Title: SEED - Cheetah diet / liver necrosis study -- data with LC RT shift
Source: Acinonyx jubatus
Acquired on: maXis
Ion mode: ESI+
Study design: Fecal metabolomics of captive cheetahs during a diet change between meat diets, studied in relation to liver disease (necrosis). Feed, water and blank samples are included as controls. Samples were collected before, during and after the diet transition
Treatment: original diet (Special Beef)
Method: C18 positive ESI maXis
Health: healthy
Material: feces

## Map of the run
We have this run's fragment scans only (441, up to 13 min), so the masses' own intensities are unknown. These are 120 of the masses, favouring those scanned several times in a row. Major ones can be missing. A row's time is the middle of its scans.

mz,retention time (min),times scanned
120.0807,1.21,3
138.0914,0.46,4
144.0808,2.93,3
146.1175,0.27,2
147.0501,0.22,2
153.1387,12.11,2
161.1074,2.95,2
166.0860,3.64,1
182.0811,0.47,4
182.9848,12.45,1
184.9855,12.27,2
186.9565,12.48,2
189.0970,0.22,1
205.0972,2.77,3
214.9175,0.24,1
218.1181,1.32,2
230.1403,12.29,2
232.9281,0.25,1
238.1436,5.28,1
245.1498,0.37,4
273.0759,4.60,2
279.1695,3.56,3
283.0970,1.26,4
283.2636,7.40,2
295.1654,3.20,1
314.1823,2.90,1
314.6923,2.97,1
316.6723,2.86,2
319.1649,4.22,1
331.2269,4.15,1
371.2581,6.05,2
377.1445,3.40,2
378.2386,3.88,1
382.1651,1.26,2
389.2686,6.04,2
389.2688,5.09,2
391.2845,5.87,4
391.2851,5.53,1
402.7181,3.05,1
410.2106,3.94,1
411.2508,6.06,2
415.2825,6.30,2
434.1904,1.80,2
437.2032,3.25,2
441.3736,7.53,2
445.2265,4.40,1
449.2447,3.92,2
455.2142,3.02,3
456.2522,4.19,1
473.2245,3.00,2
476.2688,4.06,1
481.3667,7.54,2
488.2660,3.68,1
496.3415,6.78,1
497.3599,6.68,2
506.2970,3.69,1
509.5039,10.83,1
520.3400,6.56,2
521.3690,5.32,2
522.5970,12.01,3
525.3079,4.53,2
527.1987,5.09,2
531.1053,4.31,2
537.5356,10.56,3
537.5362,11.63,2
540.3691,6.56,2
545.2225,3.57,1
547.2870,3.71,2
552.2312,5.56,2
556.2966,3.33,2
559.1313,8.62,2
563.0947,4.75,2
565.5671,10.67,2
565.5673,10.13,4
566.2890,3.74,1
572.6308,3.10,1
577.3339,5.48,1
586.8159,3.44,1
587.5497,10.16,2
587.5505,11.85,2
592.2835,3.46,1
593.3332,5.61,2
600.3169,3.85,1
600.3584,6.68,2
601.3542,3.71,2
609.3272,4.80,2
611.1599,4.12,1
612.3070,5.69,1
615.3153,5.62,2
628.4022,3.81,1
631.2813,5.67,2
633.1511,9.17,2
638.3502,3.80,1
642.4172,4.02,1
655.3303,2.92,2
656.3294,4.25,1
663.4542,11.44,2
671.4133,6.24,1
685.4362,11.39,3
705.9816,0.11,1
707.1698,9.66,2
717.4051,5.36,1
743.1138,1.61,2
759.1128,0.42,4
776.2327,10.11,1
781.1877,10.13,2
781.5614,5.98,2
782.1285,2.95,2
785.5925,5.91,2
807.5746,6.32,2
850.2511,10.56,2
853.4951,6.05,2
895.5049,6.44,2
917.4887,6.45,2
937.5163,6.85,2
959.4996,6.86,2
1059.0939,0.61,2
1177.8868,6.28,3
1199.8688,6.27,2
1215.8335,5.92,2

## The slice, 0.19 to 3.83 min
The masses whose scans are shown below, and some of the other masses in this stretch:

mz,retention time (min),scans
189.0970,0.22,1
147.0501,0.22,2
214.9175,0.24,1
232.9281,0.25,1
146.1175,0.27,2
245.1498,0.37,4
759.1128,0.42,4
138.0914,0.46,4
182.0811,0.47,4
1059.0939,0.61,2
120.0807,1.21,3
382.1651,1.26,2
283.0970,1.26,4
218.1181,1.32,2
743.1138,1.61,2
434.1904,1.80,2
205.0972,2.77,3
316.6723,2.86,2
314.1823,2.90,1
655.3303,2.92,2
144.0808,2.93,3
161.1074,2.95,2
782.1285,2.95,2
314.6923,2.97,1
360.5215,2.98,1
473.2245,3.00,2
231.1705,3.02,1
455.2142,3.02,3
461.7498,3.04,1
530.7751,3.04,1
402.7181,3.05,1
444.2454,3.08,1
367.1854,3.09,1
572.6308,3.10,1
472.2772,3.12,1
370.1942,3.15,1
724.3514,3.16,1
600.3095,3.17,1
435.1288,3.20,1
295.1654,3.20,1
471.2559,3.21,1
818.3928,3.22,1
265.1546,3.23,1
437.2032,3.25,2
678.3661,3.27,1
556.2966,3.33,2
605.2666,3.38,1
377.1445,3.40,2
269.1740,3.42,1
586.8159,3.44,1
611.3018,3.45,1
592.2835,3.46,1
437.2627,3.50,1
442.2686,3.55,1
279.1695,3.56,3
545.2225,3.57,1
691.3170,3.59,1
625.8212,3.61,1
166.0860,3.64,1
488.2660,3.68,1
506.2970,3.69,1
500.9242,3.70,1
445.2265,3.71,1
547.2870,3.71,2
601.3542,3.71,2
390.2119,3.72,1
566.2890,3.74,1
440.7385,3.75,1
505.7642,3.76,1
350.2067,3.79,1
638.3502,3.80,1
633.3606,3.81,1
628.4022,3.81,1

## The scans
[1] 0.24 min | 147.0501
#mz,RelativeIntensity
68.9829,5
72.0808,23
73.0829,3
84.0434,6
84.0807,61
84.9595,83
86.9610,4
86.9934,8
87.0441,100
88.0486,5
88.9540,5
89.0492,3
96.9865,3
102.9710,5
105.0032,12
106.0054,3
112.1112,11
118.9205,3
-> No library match. No formula scored well. Neutral losses: C3H6 to 105.0032.

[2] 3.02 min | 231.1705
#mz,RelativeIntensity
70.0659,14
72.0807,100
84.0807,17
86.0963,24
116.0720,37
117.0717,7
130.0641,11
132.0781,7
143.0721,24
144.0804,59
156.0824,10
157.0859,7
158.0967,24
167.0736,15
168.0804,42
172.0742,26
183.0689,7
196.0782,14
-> Ion C11H23N2O3+, likely [M+H]+ of C11H22N2O3; structure open. Some main peaks are unassigned, so the spectrum may be mixed.

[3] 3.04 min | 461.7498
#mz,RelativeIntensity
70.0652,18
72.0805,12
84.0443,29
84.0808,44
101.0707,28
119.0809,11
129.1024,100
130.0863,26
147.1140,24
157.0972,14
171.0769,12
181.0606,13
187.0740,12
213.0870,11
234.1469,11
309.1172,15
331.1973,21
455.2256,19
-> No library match. No formula scored well. Small ions: 171.0769 C7H11N2O3+, 157.0972 C7H13N2O2+, 130.0863 C6H12NO2+, 129.1024 C6H13N2O+, 119.0809 C4H11N2O2+, 101.0707 C4H9N2O+, 84.0808 C5H10N+, 84.0443 C4H6NO+, 72.0805 C4H10N+, 70.0652 C4H8N+. Commonly read as 84.0808 (lysine or pipecolate immonium), 84.0443 (glutamate or glutamine fragment), 70.0652 (proline immonium), though other structures fit.

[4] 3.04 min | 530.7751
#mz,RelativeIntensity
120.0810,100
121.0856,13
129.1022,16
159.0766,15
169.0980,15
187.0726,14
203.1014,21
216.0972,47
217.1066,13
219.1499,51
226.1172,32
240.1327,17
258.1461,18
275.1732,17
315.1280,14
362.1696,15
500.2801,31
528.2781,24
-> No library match. No formula scored well. Small ions: 159.0766 C6H11N2O3+, 129.1022 C6H13N2O+, 120.0810 C8H10N+. Commonly read as 120.0810 (phenylalanine immonium), though other structures fit.

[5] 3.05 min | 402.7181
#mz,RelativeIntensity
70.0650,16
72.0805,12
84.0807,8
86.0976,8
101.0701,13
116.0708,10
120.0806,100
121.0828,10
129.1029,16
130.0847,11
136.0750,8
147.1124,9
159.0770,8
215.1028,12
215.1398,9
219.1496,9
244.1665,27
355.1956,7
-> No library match. No formula scored well. Small ions: 147.1124 C6H15N2O2+, 120.0806 C8H10N+, 116.0708 C5H10NO2+, 84.0807 C5H10N+, 72.0805 C4H10N+, 70.0650 C4H8N+. Commonly read as 120.0806 (phenylalanine immonium), 70.0650 (proline immonium), though other structures fit.

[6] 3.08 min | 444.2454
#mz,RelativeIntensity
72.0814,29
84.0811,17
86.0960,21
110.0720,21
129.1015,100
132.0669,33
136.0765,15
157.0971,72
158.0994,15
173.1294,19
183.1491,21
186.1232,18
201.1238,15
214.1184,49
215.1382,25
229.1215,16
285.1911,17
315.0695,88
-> Ion C19H34N5O7+, likely [M+H]+ of C19H33N5O7; structure open. Estimated probability 0.82.
Annotated peaks: 72.0814 C4H10N+; 84.0811 C5H10N+; 86.0960 C5H12N+; 110.0720 C5H8N3+; 129.1015 C6H13N2O+; 136.0765 C8H10NO+; 157.0971 C7H13N2O2+; 183.1491 C10H19N2O+; 186.1232 C8H16N3O2+; 201.1238 C9H17N2O3+; 214.1184 C9H16N3O3+; 215.1382 C10H19N2O3+; 229.1215 C15H17O2+; 285.1911 C13H25N4O3+ (C6H9NO4 lost)
Ranked candidates for C19H33N5O7 [M+H]+: CC(C)C(NC(=O)CN)C(=O)NCC(=O)NC(C(=O)N1CC(O)CC1C(=O)O)C(C)C (in silico) 15%; none of these 85%

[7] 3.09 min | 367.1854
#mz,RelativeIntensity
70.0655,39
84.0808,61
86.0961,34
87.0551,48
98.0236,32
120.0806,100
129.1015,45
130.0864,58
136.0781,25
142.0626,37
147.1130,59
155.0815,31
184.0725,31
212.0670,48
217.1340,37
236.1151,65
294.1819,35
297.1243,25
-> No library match. Candidate ion formulas, none certain: C18H27N2O6+ 0.11. Small ions: 155.0815 C7H11N2O2+, 147.1130 C6H15N2O2+, 130.0864 C6H12NO2+, 120.0806 C8H10N+, 98.0236 C4H4NO2+, 87.0551 C3H7N2O+, 86.0961 C5H12N+, 84.0808 C5H10N+, 70.0655 C4H8N+. Commonly read as 120.0806 (phenylalanine immonium), 84.0808 (lysine or pipecolate immonium), 70.0655 (proline immonium), though other structures fit.

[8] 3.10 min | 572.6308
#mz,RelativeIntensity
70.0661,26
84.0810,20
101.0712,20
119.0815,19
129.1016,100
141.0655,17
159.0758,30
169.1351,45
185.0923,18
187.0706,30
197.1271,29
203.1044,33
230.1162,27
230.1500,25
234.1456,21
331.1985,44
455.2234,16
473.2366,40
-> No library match. No formula scored well. Small ions: 159.0758 C6H11N2O3+, 141.0655 C6H9N2O2+, 119.0815 C4H11N2O2+, 101.0712 C4H9N2O+, 84.0810 C5H10N+. Commonly read as 84.0810 (lysine or pipecolate immonium), though other structures fit.

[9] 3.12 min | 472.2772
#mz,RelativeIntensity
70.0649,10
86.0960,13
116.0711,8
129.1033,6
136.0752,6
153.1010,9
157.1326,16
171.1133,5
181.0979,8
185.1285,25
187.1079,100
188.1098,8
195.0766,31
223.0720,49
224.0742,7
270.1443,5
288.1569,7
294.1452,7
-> Ion C21H38N5O7+, likely [M+H]+ of C21H37N5O7; structure open. Estimated probability 0.86. Likely class: Polypeptides. A better scan would help confirm this.
Annotated peaks: 70.0649 C4H8N+; 86.0960 C5H12N+; 116.0711 C5H10NO2+; 136.0752 C8H10NO+; 171.1133 C8H15N2O2+; 181.0979 C9H13N2O2+; 185.1285 C9H17N2O2+; 187.1079 C8H15N2O3+; 195.0766 C9H11N2O3+; 223.0720 C10H11N2O4+; 270.1443 C12H20N3O4+; 294.1452 C14H20N3O4+ (C7H18N2O3 lost)

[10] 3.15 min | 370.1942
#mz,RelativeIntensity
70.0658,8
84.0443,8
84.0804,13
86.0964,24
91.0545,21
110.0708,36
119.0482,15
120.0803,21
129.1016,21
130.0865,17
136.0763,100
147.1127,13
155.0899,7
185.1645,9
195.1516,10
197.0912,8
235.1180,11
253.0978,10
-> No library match. No formula scored well. Small ions: 147.1127 C6H15N2O2+, 130.0865 C6H12NO2+, 120.0803 C8H10N+, 110.0708 C5H8N3+, 91.0545 C7H7+, 86.0964 C5H12N+, 84.0804 C5H10N+, 84.0443 C4H6NO+. Commonly read as 120.0803 (phenylalanine immonium), 110.0708 (histidine immonium), 91.0545 (benzyl or tropylium), though other structures fit.

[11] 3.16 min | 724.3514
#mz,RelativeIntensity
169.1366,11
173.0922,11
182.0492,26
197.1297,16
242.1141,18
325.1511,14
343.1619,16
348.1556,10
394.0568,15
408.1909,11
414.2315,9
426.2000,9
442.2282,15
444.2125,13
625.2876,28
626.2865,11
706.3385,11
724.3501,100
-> Ion C32H50N7O12+, likely [M+H]+ of C32H49N7O12; structure open. A better scan would help confirm this. Estimated probability 0.82.
Annotated peaks: 173.0922 C7H13N2O3+; 325.1511 C14H21N4O5+; 343.1619 C14H23N4O6+; 408.1909 C23H26N3O4+; 414.2315 C13H32N7O8+; 444.2125 C23H30N3O6+; 625.2876 C30H39N7O8+•; 706.3385 C32H48N7O11+ (H2O lost); 724.3501 C32H50N7O12+ precursor
Ranked candidates for C32H49N7O12 [M+H]+: CC(C)C(N)C(=O)N1CCCC1C(=O)NC(CO)C(=O)NCC(=O)NC(C(=O)NC(C(=O)NC(Cc1ccc(O)cc1)C(=O)O)C(C)O)C(C)O (in silico) 15%; none of these 85%

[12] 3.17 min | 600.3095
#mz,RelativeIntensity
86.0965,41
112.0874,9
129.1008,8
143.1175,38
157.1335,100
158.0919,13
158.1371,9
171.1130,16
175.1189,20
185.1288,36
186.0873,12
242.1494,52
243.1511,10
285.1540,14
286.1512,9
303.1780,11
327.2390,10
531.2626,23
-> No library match. No formula scored well. Small ions: 171.1130 C8H15N2O2+, 158.0919 C6H12N3O2+, 157.1335 C8H17N2O+, 143.1175 C7H15N2O+, 86.0965 C5H12N+. Commonly read as 86.0965 (leucine or isoleucine immonium), though other structures fit.

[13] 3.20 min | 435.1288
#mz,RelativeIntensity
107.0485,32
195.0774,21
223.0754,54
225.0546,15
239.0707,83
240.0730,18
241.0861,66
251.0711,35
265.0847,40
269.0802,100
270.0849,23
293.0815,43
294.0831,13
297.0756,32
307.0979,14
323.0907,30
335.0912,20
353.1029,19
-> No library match. No formula scored well.

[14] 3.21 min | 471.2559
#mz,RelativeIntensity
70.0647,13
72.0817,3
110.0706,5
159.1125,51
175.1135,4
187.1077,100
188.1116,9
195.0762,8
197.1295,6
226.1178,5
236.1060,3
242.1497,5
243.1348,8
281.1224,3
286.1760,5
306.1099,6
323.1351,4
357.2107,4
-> Ion formula probably C20H35N6O7+. The call may need more than this one scan. Estimated probability 0.63.
Annotated peaks: 70.0647 C4H8N+; 110.0706 C5H8N3+; 159.1125 C7H15N2O2+; 187.1077 C8H15N2O3+; 195.0762 C9H11N2O3+; 226.1178 C10H16N3O3+; 242.1497 C11H20N3O3+; 286.1760 C13H24N3O4+ (C7H11N3O3 lost); 323.1351 C14H19N4O5+ (C6H16N2O2 lost)

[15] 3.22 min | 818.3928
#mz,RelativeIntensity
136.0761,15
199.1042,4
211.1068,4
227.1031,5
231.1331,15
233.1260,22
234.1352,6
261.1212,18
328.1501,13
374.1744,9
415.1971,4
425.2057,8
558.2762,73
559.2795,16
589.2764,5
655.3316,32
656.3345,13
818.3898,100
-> Ion formula probably C38H56N7O13+. Estimated probability 0.64.
Annotated peaks: 136.0761 C8H10NO+; 199.1042 C4H15N4O5+; 211.1068 C10H15N2O3+; 231.1331 C10H19N2O4+; 234.1352 C11H16N5O+; 328.1501 C14H22N3O6+; 374.1744 C24H24NO3+; 558.2762 C24H40N5O10+; 589.2764 C30H41N2O10+; 818.3898 C38H56N7O13+ precursor

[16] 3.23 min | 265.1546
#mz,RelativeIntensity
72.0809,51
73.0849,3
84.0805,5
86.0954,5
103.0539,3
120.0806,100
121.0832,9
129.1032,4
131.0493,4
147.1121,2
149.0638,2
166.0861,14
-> Ion C14H21N2O3+, likely [M+H]+ of C14H20N2O3; structure open. Estimated probability 0.99. Likely class: Carboxylic acids and derivatives.
Annotated peaks: 72.0809 C4H10N+ (C10H11NO3 lost); 84.0805 C5H10N+ (C9H11NO3 lost); 86.0954 C5H12N+ (C9H9NO3 lost); 120.0806 C8H10N+ (C6H11NO3 lost); 129.1032 C6H13N2O+ (C8H8O2 lost); 131.0493 C9H7O+ (C5H14N2O2 lost); 166.0861 C9H12NO2+ (C5H9NO lost)
Ranked candidates for C14H20N2O3 [M+H]+: Valylphenylalanine, CC(C)C(N)C(=O)NC(Cc1ccccc1)C(=O)O 10%; none of these 90%

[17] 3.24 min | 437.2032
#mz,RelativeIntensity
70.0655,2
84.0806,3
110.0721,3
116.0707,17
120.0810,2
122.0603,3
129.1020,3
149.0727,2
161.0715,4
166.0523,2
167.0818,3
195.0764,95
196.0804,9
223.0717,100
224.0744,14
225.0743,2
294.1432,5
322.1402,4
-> Ion formula probably C20H29N4O7+. Estimated probability 0.58.
Annotated peaks: 116.0707 C5H10NO2+; 161.0715 C9H9N2O+; 195.0764 C9H11N2O3+; 223.0717 C10H11N2O4+

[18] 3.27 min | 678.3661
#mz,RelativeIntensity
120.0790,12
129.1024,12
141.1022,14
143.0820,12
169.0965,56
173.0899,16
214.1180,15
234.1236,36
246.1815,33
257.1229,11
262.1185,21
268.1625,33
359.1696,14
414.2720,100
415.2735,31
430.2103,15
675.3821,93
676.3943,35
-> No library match. No formula scored well. Small ions: 143.0820 C6H11N2O2+, 141.1022 C7H13N2O+, 129.1024 C6H13N2O+.

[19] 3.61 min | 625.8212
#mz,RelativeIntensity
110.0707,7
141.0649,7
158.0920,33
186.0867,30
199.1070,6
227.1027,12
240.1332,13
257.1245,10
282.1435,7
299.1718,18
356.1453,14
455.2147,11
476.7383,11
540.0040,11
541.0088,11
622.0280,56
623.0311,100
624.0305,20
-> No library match. No formula scored well. Small ions: 158.0920 C6H12N3O2+, 110.0707 C5H8N3+.

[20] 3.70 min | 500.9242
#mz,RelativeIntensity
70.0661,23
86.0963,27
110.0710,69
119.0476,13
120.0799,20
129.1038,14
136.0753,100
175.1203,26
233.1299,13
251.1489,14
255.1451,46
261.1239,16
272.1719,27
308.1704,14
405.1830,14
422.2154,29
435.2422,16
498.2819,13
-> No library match. No formula scored well. Small ions: 136.0753 C8H10NO+, 110.0710 C5H8N3+, 86.0963 C5H12N+. Commonly read as 136.0753 (tyrosine immonium), 110.0710 (histidine immonium), 86.0963 (leucine or isoleucine immonium), though other structures fit.

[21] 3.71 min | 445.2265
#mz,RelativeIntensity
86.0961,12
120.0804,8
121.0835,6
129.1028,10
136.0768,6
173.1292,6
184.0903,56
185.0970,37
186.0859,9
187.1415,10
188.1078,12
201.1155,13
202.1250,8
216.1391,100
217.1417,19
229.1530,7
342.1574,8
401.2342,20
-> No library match. No formula scored well. Small ions: 129.1028 C6H13N2O+, 120.0804 C8H10N+, 86.0961 C5H12N+.

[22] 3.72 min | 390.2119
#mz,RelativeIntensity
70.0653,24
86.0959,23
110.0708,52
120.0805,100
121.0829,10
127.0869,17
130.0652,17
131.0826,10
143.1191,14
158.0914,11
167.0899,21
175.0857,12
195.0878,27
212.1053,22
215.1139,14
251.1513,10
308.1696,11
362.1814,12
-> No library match. No formula scored well. Neutral losses: C2H4 to 362.1814. Small ions: 130.0652 C9H8N+, 127.0869 C6H11N2O+, 120.0805 C8H10N+, 110.0708 C5H8N3+, 86.0959 C5H12N+, 70.0653 C4H8N+. Commonly read as 130.0652 (indole methylene), 120.0805 (phenylalanine immonium), 110.0708 (histidine immonium), though other structures fit.

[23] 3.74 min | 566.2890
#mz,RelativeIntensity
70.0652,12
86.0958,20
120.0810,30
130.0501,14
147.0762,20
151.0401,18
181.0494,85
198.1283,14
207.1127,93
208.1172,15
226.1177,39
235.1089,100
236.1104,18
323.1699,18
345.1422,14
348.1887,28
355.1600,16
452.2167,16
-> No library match. No formula scored well. Small ions: 147.0762 C5H11N2O3+, 130.0501 C5H8NO3+, 120.0810 C8H10N+, 86.0958 C5H12N+, 70.0652 C4H8N+. Commonly read as 120.0810 (phenylalanine immonium), 86.0958 (leucine or isoleucine immonium), though other structures fit.

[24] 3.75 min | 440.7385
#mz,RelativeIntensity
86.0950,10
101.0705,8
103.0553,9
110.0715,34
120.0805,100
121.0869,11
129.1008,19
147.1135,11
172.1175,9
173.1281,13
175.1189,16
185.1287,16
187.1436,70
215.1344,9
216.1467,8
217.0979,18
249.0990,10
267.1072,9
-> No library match. No formula scored well. Small ions: 173.1281 C8H17N2O2+, 120.0805 C8H10N+, 110.0715 C5H8N3+, 101.0705 C4H9N2O+. Commonly read as 120.0805 (phenylalanine immonium), 110.0715 (histidine immonium), though other structures fit.

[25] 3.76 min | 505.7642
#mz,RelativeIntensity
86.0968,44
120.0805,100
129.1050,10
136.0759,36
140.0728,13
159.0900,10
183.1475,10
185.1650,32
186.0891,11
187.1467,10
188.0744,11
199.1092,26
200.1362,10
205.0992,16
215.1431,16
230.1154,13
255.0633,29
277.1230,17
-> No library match. No formula scored well. Small ions: 136.0759 C8H10NO+, 120.0805 C8H10N+, 86.0968 C5H12N+. Commonly read as 136.0759 (tyrosine immonium), 120.0805 (phenylalanine immonium), 86.0968 (leucine or isoleucine immonium), though other structures fit.

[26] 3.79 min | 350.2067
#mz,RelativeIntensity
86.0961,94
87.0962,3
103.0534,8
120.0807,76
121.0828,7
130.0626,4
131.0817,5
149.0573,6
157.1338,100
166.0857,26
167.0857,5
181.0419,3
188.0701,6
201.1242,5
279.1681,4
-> [M+H]+ of C18H27N3O4; a weak lead is Ile-Ala-Phe, CCC(C)C(N)C(=O)NC(C)C(=O)NC(Cc1ccccc1)C(=O)O or something close to it. Estimated probability 0.70. Likely class: Polypeptides.
Annotated peaks: 86.0961 C5H12N+; 103.0534 C8H7+; 120.0807 C8H10N+; 131.0817 C5H11N2O2+; 157.1338 C8H17N2O+ (C10H11NO3 lost); 166.0857 C9H12NO2+ (C9H16N2O2 lost); 167.0857 C13H11+; 188.0701 C11H10NO2+ (C7H18N2O2 lost); 201.1242 C9H17N2O3+ (C9H11NO lost)

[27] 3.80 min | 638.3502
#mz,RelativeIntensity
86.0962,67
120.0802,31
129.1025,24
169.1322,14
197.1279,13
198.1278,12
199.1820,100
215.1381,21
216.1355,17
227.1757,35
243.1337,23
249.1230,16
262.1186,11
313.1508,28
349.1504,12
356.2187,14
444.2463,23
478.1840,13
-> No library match. No formula scored well. Small ions: 129.1025 C6H13N2O+, 120.0802 C8H10N+, 86.0962 C5H12N+. Commonly read as 120.0802 (phenylalanine immonium), 86.0962 (leucine or isoleucine immonium), though other structures fit.

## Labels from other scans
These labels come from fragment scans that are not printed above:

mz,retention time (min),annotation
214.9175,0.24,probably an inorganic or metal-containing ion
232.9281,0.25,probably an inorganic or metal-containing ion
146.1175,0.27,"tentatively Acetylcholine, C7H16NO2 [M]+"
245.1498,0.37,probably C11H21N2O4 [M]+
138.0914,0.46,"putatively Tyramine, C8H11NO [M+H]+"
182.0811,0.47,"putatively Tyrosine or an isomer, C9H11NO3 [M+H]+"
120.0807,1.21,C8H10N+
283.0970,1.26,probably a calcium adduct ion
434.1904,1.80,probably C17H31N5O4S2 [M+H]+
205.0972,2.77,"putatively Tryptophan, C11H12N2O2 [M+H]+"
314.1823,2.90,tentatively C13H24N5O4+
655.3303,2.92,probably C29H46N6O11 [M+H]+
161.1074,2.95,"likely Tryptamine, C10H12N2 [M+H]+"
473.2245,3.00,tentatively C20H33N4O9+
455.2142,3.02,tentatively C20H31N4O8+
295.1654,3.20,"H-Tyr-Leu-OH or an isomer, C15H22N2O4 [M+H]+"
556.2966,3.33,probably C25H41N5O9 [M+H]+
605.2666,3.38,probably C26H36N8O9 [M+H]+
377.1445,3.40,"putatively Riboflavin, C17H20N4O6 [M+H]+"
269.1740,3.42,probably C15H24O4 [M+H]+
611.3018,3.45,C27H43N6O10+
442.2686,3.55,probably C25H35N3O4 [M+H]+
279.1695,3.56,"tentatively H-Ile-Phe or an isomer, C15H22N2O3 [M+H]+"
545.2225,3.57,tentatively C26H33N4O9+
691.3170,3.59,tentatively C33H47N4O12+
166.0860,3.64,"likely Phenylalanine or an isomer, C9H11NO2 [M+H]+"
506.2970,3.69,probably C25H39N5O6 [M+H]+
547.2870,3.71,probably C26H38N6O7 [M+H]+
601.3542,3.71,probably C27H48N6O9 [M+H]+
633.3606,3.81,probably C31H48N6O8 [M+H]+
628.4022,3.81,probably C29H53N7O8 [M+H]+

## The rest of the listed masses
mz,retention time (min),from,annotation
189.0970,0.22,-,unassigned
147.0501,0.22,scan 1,unassigned
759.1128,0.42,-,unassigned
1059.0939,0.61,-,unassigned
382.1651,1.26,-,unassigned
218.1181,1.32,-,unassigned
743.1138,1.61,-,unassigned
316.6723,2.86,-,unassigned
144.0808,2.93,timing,probably [M+H-NH3]+ of the molecule that gives 161.1074 (likely Tryptamine)
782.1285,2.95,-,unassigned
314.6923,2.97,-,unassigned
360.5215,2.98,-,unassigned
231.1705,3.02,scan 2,probably C11H22N2O3 [M+H]+ (the spectrum may be mixed)
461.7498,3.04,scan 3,unassigned
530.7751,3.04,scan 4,unassigned
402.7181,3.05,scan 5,unassigned
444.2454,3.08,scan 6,probably C19H33N5O7 [M+H]+
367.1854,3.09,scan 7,unassigned
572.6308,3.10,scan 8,unassigned
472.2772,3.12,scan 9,probably C21H37N5O7 [M+H]+
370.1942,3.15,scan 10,unassigned
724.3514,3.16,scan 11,probably C32H49N7O12 [M+H]+
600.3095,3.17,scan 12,unassigned
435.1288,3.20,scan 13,unassigned
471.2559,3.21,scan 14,tentatively C20H35N6O7+
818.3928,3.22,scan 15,tentatively C38H56N7O13+
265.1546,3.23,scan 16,probably C14H20N2O3 [M+H]+
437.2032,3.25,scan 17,tentatively C20H29N4O7+
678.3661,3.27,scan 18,unassigned
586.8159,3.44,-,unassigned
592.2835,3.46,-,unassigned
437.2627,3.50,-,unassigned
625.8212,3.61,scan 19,unassigned
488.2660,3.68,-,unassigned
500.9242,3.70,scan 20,unassigned
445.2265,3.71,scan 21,unassigned
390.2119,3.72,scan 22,unassigned
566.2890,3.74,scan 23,unassigned
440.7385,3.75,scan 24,unassigned
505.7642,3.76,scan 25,unassigned
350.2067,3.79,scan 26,"tentatively Ile-Ala-Phe or an isomer, C18H27N3O4 [M+H]+"
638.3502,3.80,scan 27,unassigned

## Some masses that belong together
- At 2.95 min, 2 masses probably come from one molecule, likely Tryptamine (C10H12N2): 161.1074 [M+H]+ and 144.0808 [M+H-NH3]+.